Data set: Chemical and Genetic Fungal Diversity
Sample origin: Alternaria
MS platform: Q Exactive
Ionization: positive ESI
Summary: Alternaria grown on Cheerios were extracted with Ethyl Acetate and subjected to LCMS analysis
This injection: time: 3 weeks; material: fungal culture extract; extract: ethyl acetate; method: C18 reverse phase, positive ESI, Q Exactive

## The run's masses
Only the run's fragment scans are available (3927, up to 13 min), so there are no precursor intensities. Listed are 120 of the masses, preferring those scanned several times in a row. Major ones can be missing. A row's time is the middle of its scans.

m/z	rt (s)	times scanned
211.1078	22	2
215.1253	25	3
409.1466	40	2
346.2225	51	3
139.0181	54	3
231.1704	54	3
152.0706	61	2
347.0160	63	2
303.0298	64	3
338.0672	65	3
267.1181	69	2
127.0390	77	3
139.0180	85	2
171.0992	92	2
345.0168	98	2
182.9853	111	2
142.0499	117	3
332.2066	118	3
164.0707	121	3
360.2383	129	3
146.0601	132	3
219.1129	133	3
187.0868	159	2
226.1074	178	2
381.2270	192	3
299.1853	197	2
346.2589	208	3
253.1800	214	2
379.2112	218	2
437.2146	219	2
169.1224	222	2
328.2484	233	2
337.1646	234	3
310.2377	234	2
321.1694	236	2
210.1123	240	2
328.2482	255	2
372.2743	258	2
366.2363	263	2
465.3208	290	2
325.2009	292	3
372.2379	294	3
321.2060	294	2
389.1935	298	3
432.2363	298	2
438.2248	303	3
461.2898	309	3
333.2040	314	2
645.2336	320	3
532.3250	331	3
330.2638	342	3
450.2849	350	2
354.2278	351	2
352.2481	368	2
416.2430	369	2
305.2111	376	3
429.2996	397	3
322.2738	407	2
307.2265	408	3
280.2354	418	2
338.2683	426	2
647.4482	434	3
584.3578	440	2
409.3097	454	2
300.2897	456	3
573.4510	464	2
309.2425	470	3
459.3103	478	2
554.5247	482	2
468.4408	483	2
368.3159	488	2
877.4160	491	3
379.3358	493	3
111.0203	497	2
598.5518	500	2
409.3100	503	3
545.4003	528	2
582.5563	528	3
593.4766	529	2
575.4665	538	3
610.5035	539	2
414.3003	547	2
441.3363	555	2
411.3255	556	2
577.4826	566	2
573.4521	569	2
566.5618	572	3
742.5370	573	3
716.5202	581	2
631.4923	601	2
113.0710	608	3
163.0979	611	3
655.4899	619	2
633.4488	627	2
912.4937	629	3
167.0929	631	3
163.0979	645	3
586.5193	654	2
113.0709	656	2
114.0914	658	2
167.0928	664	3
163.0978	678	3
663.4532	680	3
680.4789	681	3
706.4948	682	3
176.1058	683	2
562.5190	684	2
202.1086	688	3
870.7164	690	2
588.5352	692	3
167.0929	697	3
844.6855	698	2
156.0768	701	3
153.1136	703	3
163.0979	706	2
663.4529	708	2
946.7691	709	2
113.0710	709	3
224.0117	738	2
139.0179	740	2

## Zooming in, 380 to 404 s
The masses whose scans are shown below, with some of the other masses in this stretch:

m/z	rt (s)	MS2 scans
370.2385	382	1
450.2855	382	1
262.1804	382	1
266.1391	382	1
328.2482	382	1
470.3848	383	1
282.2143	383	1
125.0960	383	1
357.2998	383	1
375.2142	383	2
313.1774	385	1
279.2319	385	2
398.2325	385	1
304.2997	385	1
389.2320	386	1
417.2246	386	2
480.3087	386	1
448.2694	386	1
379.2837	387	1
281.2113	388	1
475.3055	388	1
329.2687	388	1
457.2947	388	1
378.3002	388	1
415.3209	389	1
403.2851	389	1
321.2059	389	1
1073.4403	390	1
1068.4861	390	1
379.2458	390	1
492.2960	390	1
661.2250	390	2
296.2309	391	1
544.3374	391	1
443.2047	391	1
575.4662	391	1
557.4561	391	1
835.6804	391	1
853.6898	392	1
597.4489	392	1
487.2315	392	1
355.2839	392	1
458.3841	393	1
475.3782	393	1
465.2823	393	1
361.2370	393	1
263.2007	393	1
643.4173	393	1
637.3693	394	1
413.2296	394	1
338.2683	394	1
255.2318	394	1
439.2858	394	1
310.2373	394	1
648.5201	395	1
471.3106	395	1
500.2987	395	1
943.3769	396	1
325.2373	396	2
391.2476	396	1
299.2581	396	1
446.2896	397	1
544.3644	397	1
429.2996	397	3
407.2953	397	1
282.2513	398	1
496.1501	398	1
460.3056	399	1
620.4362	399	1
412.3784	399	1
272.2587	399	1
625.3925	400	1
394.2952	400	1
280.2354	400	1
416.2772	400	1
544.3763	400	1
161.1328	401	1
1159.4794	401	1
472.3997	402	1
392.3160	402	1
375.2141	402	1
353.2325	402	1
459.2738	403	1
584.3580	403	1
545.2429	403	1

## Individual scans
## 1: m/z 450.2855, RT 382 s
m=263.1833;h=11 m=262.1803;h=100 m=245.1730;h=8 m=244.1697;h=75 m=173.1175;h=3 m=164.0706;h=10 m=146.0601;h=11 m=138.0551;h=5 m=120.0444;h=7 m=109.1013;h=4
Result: Ion formula probably C25H40NO6+. This scan alone may not settle the call.
Peak assignments: 109.1013 C8H13+ | 120.0444 C7H6NO+ | 138.0551 C7H8NO2+ | 146.0601 C9H8NO+ | 164.0706 C9H10NO2+ | 244.1697 C16H22NO+ | 262.1803 C16H24NO2+

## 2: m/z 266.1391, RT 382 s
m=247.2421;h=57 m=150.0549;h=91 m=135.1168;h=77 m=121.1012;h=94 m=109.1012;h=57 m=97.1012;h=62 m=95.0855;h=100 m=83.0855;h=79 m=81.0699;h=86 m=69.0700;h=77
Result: Ion formula C14H20NO4+; adduct and structure open. This scan alone may not settle the call.
Peak assignments: 69.0700 C5H9+ | 81.0699 C6H9+ | 83.0855 C6H11+ | 95.0855 C7H11+ | 97.1012 C7H13+ | 109.1012 C8H13+ | 150.0549 C8H8NO2+

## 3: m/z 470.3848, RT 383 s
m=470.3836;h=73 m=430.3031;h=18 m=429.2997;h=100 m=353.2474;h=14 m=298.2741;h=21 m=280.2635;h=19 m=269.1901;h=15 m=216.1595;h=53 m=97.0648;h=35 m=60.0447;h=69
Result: Ion formula probably C27H52NO5+. This scan alone may not settle the call.
Peak assignments: 60.0447 C2H6NO+ | 97.0648 C6H9O+ | 216.1595 C11H22NO3+ | 280.2635 C18H34NO+ | 298.2741 C18H36NO2+ | 470.3836 C27H52NO5+ (precursor)

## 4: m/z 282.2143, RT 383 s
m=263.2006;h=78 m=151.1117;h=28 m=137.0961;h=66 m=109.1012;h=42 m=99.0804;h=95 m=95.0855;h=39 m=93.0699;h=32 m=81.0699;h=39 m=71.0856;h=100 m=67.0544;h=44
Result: Ion formula probably C17H29O3+. What was isolated is the M+1 isotope of that ion.

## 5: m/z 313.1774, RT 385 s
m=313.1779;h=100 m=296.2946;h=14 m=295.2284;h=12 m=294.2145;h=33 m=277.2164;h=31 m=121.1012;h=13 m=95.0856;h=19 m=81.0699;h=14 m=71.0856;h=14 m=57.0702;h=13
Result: Likely formula C18H26O3 ([M+Na]+, ion C18H26NaO3+). This scan alone may not settle the call.
Peak assignments: 57.0702 C4H9+ | 71.0856 C5H11+ | 81.0699 C6H9+ | 95.0856 C7H11+ | 313.1779 C18H26NaO3+ (precursor)

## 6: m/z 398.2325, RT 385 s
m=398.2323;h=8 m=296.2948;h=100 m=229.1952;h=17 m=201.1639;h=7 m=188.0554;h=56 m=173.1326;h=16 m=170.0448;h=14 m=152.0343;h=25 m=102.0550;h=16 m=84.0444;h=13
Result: Likely formula C24H31NO4 ([M+H]+, ion C24H32NO4+). Much of the strong signal is not assigned to this ion.

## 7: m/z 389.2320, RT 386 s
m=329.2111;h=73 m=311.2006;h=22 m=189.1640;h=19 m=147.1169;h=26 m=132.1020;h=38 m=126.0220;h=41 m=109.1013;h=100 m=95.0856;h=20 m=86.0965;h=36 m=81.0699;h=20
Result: Precursor loses C2H4O2 to 329.2111. Fragments with one fitting formula: 132.1020 C6H14NO2+, 109.1013 C8H13+, 95.0856 C7H11+, 86.0965 C5H12N+, 81.0699 C6H9+.

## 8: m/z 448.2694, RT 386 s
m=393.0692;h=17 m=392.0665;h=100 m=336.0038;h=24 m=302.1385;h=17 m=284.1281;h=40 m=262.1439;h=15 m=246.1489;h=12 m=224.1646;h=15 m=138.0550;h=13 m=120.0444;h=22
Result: Ion formula probably C25H38NO6+. This scan alone may not settle the call.

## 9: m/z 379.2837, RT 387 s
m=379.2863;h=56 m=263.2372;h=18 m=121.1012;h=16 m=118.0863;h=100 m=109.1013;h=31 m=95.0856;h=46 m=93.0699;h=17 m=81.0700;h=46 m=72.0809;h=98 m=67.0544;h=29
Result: Ion formula C23H39O4+; adduct and structure open. This scan alone may not settle the call.
Peak assignments: 67.0544 C5H7+ | 81.0700 C6H9+ | 93.0699 C7H9+ | 95.0856 C7H11+ | 109.1013 C8H13+ | 263.2372 C18H31O+ | 379.2863 C23H39O4+ (precursor)

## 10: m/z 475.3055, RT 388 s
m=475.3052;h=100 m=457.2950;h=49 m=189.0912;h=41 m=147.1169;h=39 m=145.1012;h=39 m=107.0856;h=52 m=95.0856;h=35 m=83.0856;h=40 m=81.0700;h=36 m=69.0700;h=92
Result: Ion formula C28H43O6+; adduct and structure open.
Peak assignments: 69.0700 C5H9+ | 81.0700 C6H9+ | 83.0856 C6H11+ | 95.0856 C7H11+ | 107.0856 C8H11+ | 145.1012 C11H13+ | 189.0912 C12H13O2+ | 457.2950 C28H41O5+ (loss of H2O) | 475.3052 C28H43O6+ (precursor)

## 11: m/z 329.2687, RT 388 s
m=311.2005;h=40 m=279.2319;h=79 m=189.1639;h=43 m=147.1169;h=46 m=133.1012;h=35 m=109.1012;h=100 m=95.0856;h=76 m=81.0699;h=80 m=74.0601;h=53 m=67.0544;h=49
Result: Tentatively the lipid FA 19:1;O2 (C19H36O4, [M+H]+).
Peak assignments: 67.0544 C5H7+ | 81.0699 C6H9+ | 95.0856 C7H11+ | 109.1012 C8H13+ | 279.2319 C18H31O2+

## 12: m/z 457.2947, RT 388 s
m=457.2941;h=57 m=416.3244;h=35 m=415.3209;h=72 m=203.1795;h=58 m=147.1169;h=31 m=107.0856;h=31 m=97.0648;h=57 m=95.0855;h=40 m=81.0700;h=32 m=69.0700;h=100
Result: Fragments with one fitting formula: 107.0856 C8H11+, 97.0648 C6H9O+, 95.0855 C7H11+, 81.0700 C6H9+, 69.0700 C5H9+.

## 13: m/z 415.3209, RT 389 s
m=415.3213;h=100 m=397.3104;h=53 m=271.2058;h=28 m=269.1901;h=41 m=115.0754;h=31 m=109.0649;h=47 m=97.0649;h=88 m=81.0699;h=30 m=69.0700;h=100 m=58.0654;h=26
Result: Ion formula C27H43O3+; adduct and structure open. Class: Steroids and steroid derivatives.
Peak assignments: 69.0700 C5H9+ | 81.0699 C6H9+ | 97.0649 C6H9O+ | 109.0649 C7H9O+ | 115.0754 C6H11O2+ | 269.1901 C19H25O+ | 271.2058 C19H27O+ | 397.3104 C27H41O2+ (loss of H2O) | 415.3213 C27H43O3+ (precursor)

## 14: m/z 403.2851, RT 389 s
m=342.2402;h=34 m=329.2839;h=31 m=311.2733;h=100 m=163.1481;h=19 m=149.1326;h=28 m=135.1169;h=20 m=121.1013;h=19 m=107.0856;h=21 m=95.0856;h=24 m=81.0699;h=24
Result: Likely formula C25H38O4 ([M+H]+, ion C25H39O4+). Class: Steroids and steroid derivatives.
Peak assignments: 81.0699 C6H9+ | 95.0856 C7H11+ | 107.0856 C8H11+ | 149.1326 C11H17+ | 163.1481 C12H19+ | 311.2733 C23H35+ (loss of C2H4O4) | 329.2839 C23H37O+ (loss of C2H2O3)

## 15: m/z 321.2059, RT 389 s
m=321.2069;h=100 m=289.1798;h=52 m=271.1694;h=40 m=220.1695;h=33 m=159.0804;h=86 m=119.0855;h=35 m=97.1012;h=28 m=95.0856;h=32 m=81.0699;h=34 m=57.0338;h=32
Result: Tentatively the lipid FA 18:5;O2 methyl ester (C19H28O4, [M+H]+).
Peak assignments: 57.0338 C3H5O+ | 81.0699 C6H9+ | 95.0856 C7H11+ | 97.1012 C7H13+ | 119.0855 C9H11+ | 159.0804 C11H11O+ | 271.1694 C18H23O2+ | 289.1798 C18H25O3+ (loss of CH4O) | 321.2069 C19H29O4+ (precursor)

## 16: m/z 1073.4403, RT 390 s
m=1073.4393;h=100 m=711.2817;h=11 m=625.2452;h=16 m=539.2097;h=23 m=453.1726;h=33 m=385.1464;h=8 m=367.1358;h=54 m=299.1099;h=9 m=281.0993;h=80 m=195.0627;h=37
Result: Likely formula C48H74O25 ([M+Na]+, ion C48H74NaO25+). Class: Carboxylic acids and derivatives.
Structure candidates for C48H74O25 [M+Na]+, most likely first: CC(O)CC(=O)OC(C)CC(=O)OC(C)CC(=O)OC(C)CC(=O)OC(C)CC(=O)OC(C)CC(=O)OC(C)CC(=O)OC(C)CC(=O)OC(C)CC(=O)OC(C)CC(=O)OC(C)CC(=O)OC(C)CC(=O)O (in silico), p=22% | something else, p=78%
Peak assignments: 195.0627 C8H12NaO4+ | 281.0993 C12H18NaO6+ | 299.1099 C12H20NaO7+ | 367.1358 C16H24NaO8+ | 385.1464 C16H26NaO9+ | 453.1726 C20H30NaO10+ | 625.2452 C28H42NaO14+ | 711.2817 C32H48NaO16+ | 1073.4393 C48H74NaO25+ (precursor)

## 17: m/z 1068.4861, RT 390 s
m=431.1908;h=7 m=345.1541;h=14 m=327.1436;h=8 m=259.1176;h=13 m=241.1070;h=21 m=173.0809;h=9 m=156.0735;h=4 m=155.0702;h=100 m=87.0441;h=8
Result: Elutes with scan 16, and together they fit one molecule, C48H74O25, as [M+Na]+ there and [M+NH4]+ here. The ion is then C48H78NO25+.
Structure candidates for C48H74O25 [M+NH4]+, most likely first: CC(O)CC(=O)OC(C)CC(=O)OC(C)CC(=O)OC(C)CC(=O)OC(C)CC(=O)OC(C)CC(=O)OC(C)CC(=O)OC(C)CC(=O)OC(C)CC(=O)OC(C)CC(=O)OC(C)CC(=O)OC(C)CC(=O)O (in silico), p=21% | something else, p=79%
Peak assignments: 87.0441 C4H7O2+ | 155.0702 C8H11O3+ | 173.0809 C8H13O4+ | 241.1070 C12H17O5+ | 259.1176 C12H19O6+ | 327.1436 C16H23O7+ | 345.1541 C16H25O8+ | 431.1908 C20H31O10+

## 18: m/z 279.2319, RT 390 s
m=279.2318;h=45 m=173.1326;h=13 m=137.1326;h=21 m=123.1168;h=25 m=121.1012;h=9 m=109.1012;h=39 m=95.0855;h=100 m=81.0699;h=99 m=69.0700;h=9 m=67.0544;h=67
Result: Ion formula C18H31O2+; adduct and structure open. Class: Fatty Acyls.
Peak assignments: 67.0544 C5H7+ | 69.0700 C5H9+ | 81.0699 C6H9+ | 95.0855 C7H11+ | 109.1012 C8H13+ | 123.1168 C9H15+ | 137.1326 C10H17+ | 279.2318 C18H31O2+ (precursor)

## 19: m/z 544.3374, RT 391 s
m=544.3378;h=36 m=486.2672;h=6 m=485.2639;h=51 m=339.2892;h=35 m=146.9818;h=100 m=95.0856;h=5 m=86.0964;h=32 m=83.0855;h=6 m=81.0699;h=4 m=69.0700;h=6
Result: [M+Na]+ of LPC 18:1, C26H52NO7P.
Peak assignments: 69.0700 C5H9+ | 81.0699 C6H9+ | 83.0855 C6H11+ | 86.0964 C5H12N+ | 95.0856 C7H11+ | 146.9818 C2H5NaO4P+ | 339.2892 C21H39O3+ | 485.2639 C23H43NaO7P+ (loss of C3H9N) | 544.3378 C26H52NNaO7P+ (precursor)

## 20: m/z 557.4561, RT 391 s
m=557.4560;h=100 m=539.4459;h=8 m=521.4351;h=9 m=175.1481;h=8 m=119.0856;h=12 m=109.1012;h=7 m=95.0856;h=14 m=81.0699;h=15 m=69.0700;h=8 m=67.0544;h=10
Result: Ion formula C36H61O4+; adduct and structure open. Class: Fatty Acyls.
Peak assignments: 67.0544 C5H7+ | 69.0700 C5H9+ | 81.0699 C6H9+ | 95.0856 C7H11+ | 109.1012 C8H13+ | 119.0856 C9H11+ | 175.1481 C13H19+ | 521.4351 C36H57O2+ (loss of 2 H2O) | 539.4459 C36H59O3+ (loss of H2O) | 557.4560 C36H61O4+ (precursor)

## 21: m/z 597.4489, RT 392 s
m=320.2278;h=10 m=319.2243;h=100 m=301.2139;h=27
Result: Ion formula probably C36H62NaO5+.
Structure candidates for C36H62O5 [M+Na]+, most likely first: CCC=CCC=CCC(O)CCCCCCCCC(=O)OC(CC=CCC=CCC)CCCCCCCCC(=O)O, p=10% | CCC=CCCC(O)CC=CCCCCCCCC(=O)OC(CC=CCCCCCCCC(=O)O)CCC=CCC, p=5% | something else, p=85%
Peak assignments: 301.2139 C18H30NaO2+ | 319.2243 C18H32NaO3+

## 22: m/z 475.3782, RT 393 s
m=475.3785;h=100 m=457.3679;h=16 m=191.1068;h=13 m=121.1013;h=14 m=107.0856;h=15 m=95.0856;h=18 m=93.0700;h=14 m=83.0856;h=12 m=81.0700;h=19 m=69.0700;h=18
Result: Ion formula C30H51O4+; adduct and structure open.
Peak assignments: 69.0700 C5H9+ | 81.0700 C6H9+ | 83.0856 C6H11+ | 93.0700 C7H9+ | 95.0856 C7H11+ | 107.0856 C8H11+ | 191.1068 C12H15O2+ | 457.3679 C30H49O3+ (loss of H2O) | 475.3785 C30H51O4+ (precursor)

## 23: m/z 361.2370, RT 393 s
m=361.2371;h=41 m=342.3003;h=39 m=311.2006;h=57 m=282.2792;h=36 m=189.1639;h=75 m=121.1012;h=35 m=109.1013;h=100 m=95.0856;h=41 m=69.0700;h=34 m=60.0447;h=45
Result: Ion formula C22H33O4+; adduct and structure open. Class: Prenol lipids.
Peak assignments: 69.0700 C5H9+ | 95.0856 C7H11+ | 109.1013 C8H13+ | 189.1639 C14H21+ | 311.2006 C21H27O2+ | 361.2371 C22H33O4+ (precursor)

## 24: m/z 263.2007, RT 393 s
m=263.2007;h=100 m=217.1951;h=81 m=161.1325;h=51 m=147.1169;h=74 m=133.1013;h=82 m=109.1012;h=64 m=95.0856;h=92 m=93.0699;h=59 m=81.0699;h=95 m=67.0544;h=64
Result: Ion formula C17H27O2+; adduct and structure open. Class: Fatty Acyls.
Peak assignments: 67.0544 C5H7+ | 81.0699 C6H9+ | 93.0699 C7H9+ | 95.0856 C7H11+ | 109.1012 C8H13+ | 161.1325 C12H17+ | 217.1951 C16H25+ (loss of CH2O2) | 263.2007 C17H27O2+ (precursor)

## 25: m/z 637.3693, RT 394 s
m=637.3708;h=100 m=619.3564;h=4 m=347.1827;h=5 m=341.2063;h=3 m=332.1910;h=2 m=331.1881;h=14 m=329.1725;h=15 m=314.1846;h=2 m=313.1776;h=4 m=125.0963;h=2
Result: Fragments with one fitting formula: 125.0963 C8H13O+.

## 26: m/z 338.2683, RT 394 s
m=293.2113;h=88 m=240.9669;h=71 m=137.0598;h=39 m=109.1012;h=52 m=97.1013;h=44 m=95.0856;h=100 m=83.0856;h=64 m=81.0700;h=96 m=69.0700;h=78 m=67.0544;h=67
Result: Ion formula C20H36NO3+; adduct and structure open.
Peak assignments: 67.0544 C5H7+ | 69.0700 C5H9+ | 81.0700 C6H9+ | 83.0856 C6H11+ | 95.0856 C7H11+ | 97.1013 C7H13+ | 109.1012 C8H13+ | 137.0598 C8H9O2+ | 293.2113 C18H29O3+ (loss of C2H7N)

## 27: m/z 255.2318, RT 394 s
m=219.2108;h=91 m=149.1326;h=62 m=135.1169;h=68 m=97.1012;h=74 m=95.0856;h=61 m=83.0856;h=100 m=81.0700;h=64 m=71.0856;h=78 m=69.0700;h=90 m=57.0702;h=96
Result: Ion formula C16H31O2+; adduct and structure open. Class: Fatty Acyls.
Peak assignments: 57.0702 C4H9+ | 69.0700 C5H9+ | 71.0856 C5H11+ | 81.0700 C6H9+ | 83.0856 C6H11+ | 95.0856 C7H11+ | 97.1012 C7H13+ | 219.2108 C16H27+ (loss of 2 H2O)

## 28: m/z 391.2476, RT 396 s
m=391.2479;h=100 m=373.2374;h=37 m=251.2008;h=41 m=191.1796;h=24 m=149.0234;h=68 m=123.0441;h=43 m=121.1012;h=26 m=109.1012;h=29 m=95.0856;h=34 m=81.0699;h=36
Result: Ion formula C23H35O5+; adduct and structure open. Class: Prenol lipids.
Peak assignments: 81.0699 C6H9+ | 95.0856 C7H11+ | 109.1012 C8H13+ | 123.0441 C7H7O2+ | 149.0234 C8H5O3+ | 191.1796 C14H23+ | 251.2008 C16H27O2+ | 373.2374 C23H33O4+ (loss of H2O) | 391.2479 C23H35O5+ (precursor)

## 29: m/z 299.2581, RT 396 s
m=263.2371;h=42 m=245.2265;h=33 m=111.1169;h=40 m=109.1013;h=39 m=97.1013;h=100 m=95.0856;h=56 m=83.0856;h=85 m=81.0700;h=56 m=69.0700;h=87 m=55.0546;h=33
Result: Ion formula C18H35O3+; adduct and structure open.
Peak assignments: 55.0546 C4H7+ | 69.0700 C5H9+ | 81.0700 C6H9+ | 83.0856 C6H11+ | 95.0856 C7H11+ | 97.1013 C7H13+ | 109.1013 C8H13+ | 111.1169 C8H15+ | 245.2265 C18H29+ (loss of 3 H2O) | 263.2371 C18H31O+ (loss of 2 H2O)

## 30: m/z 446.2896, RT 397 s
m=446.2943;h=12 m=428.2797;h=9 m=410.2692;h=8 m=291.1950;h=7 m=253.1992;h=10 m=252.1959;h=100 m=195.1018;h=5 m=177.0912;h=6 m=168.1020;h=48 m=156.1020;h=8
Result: Ion formula probably C26H40NO5+.
Peak assignments: 156.1020 C8H14NO2+ | 168.1020 C9H14NO2+ | 177.0912 C11H13O2+ | 195.1018 C11H15O3+ | 252.1959 C15H26NO2+ | 291.1950 C18H27O3+ | 410.2692 C26H36NO3+ (loss of 2 H2O) | 428.2797 C26H38NO4+ (loss of H2O) | 446.2943 C26H40NO5+ (precursor)

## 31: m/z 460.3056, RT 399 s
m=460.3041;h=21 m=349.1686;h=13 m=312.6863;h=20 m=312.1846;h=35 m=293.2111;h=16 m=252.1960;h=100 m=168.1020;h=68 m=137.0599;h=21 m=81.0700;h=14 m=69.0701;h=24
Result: Ion formula C27H42NO5+; adduct and structure open.
Peak assignments: 69.0701 C5H9+ | 81.0700 C6H9+ | 137.0599 C8H9O2+ | 168.1020 C9H14NO2+ | 252.1960 C15H26NO2+ | 293.2111 C18H29O3+ | 460.3041 C27H42NO5+ (precursor)

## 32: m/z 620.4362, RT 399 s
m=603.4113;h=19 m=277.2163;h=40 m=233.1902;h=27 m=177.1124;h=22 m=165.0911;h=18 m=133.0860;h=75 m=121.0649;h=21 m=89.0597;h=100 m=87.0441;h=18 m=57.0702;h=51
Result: Ion formula C32H62NO10+; adduct and structure open.
Peak assignments: 57.0702 C4H9+ | 87.0441 C4H7O2+ | 89.0597 C4H9O2+ | 121.0649 C8H9O+ | 165.0911 C10H13O2+ | 177.1124 C8H17O4+ | 233.1902 C16H25O+ | 277.2163 C18H29O2+ | 603.4113 C32H59O10+ (loss of NH3)

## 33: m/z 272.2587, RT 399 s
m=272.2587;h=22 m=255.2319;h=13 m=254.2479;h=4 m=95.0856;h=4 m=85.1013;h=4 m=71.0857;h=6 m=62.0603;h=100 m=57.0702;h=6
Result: Level 3: NAE 14:0 | C16H33NO2 | [M+H]+. The spectrum gives chain length, not branching or attachment site.
Peak assignments: 57.0702 C4H9+ | 62.0603 C2H8NO+ | 71.0857 C5H11+ | 95.0856 C7H11+ | 255.2319 C16H31O2+ (loss of NH3) | 272.2587 C16H34NO2+ (precursor)

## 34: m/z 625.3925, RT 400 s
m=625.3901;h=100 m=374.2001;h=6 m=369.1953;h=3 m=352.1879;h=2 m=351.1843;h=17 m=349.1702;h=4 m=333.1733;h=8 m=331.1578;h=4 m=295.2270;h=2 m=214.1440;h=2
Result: Ion formula C32H58NaO10+; adduct and structure open. This scan alone may not settle the call.

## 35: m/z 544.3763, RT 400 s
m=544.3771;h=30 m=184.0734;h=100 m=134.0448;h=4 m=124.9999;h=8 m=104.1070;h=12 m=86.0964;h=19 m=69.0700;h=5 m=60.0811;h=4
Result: Ion formula C29H55NO6P+; adduct and structure open.
Structure candidates for C29H55NO6P [M]+, most likely first: CC1CC=CCCC=CCCCCCCCCCCCCC(OP(=O)(O)OCC[N+](C)(C)C)CC(=O)O1, p=11% | something else, p=89%
Peak assignments: 60.0811 C3H10N+ | 69.0700 C5H9+ | 86.0964 C5H12N+ | 104.1070 C5H14NO+ | 124.9999 C2H6O4P+ | 184.0734 C5H15NO4P+ | 544.3771 C29H55NO6P+ (precursor)

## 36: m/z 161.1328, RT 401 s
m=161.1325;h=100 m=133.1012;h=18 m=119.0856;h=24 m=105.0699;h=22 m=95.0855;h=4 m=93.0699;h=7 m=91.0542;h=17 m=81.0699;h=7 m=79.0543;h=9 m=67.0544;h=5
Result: Ion formula C12H17+; adduct and structure open.
Peak assignments: 67.0544 C5H7+ (loss of C7H10) | 79.0543 C6H7+ (loss of C6H10) | 81.0699 C6H9+ (loss of C6H8) | 91.0542 C7H7+ (loss of C5H10) | 93.0699 C7H9+ (loss of C5H8) | 95.0855 C7H11+ (loss of C5H6) | 105.0699 C8H9+ (loss of C4H8) | 119.0856 C9H11+ (loss of C3H6) | 161.1325 C12H17+ (precursor)

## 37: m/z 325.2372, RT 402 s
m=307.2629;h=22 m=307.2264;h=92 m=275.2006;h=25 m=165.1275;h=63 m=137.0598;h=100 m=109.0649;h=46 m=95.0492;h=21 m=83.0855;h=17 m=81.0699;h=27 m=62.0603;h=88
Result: Likely formula C19H32O4 ([M+H]+, ion C19H33O4+).
Peak assignments: 81.0699 C6H9+ | 83.0855 C6H11+ | 95.0492 C6H7O+ | 109.0649 C7H9O+ | 137.0598 C8H9O2+ | 165.1275 C11H17O+ | 275.2006 C18H27O2+ | 307.2264 C19H31O3+ (loss of H2O)

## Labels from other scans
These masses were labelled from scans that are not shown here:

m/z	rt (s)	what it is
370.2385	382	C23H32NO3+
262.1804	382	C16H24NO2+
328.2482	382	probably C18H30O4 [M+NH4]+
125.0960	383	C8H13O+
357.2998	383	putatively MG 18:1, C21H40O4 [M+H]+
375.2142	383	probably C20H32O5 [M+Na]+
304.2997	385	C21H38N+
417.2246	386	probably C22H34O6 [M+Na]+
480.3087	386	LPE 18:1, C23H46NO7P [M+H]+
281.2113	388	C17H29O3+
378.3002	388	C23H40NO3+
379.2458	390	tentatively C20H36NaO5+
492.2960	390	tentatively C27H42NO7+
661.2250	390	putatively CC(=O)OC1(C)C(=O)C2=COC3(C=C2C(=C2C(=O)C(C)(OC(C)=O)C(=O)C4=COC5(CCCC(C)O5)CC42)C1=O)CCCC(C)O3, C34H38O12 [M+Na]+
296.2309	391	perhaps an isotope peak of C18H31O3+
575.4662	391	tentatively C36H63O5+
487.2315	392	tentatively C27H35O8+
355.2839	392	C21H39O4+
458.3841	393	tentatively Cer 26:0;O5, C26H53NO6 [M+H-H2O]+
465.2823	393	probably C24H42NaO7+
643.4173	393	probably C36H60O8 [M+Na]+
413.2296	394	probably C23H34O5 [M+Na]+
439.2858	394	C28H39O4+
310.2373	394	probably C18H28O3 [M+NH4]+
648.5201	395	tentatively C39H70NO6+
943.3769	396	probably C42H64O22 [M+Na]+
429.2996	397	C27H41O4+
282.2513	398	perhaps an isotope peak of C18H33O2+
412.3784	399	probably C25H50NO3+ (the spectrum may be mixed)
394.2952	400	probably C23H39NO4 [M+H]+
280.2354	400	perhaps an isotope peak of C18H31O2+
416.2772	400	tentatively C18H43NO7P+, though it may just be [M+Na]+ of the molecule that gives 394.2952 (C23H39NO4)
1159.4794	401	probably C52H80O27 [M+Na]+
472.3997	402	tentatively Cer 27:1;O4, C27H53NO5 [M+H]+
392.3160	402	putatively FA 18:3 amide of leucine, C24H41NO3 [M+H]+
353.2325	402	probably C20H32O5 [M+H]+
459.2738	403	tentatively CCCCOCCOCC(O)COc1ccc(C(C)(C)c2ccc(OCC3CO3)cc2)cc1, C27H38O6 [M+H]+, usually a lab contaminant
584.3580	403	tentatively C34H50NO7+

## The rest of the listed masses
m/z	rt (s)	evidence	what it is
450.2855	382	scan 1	tentatively C25H40NO6+
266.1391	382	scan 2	probably C14H20NO4+
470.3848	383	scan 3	tentatively C27H52NO5+
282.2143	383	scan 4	perhaps an isotope peak of C17H29O3+
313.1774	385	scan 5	probably C18H26O3 [M+Na]+
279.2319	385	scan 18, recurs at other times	C18H31O2+ (perhaps background, or a peak's tail)
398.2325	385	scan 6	probably C24H31NO4 [M+H]+ (the spectrum may be mixed)
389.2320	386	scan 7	unassigned
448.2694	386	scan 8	tentatively C25H38NO6+
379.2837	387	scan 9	probably C23H39O4+
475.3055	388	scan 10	C28H43O6+
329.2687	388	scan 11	tentatively FA 19:1;O2, C19H36O4 [M+H]+
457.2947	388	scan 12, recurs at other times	unassigned (perhaps background, or a peak's tail)
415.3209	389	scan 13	C27H43O3+
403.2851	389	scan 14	probably C25H38O4 [M+H]+
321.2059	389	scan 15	tentatively FA 18:5;O2 methyl ester, C19H28O4 [M+H]+
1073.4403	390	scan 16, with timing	probably [M+Na]+ of the molecule that gives 1068.4861 (C48H74O25)
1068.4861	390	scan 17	probably C48H74O25 [M+NH4]+
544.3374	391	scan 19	LPC 18:1, C26H52NO7P [M+Na]+
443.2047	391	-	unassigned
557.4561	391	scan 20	C36H61O4+
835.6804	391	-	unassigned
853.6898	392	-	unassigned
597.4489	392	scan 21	tentatively C36H62NaO5+
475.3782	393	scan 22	C30H51O4+
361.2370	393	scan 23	C22H33O4+
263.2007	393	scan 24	C17H27O2+
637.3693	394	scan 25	unassigned
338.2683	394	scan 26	C20H36NO3+
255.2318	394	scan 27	C16H31O2+
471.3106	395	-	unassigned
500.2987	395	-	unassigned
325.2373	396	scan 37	probably C19H32O4 [M+H]+
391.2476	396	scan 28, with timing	probably [M+H]+ of the molecule that gives 413.2296 (C23H34O5)
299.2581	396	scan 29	C18H35O3+
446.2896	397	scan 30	tentatively C26H40NO5+
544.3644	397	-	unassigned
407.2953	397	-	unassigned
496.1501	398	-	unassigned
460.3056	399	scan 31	C27H42NO5+
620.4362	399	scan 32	C32H62NO10+
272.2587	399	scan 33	NAE 14:0, C16H33NO2 [M+H]+
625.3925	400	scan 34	probably C32H58NaO10+
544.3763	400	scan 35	C29H55NO6P+
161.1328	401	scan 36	C12H17+
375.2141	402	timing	probably [M+Na]+ of the molecule that gives 353.2325 (C20H32O5)
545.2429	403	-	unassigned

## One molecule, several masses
- At 390 s, 2 masses probably come from one molecule, C48H74O25: 1068.4861 [M+NH4]+ and 1073.4403 [M+Na]+.
- At 394 s, 2 masses probably come from one molecule, C23H34O5: 413.2296 [M+Na]+ and 391.2476 [M+H]+.
- At 402 s, 2 masses probably come from one molecule, C20H32O5: 353.2325 [M+H]+ and 375.2141 [M+Na]+.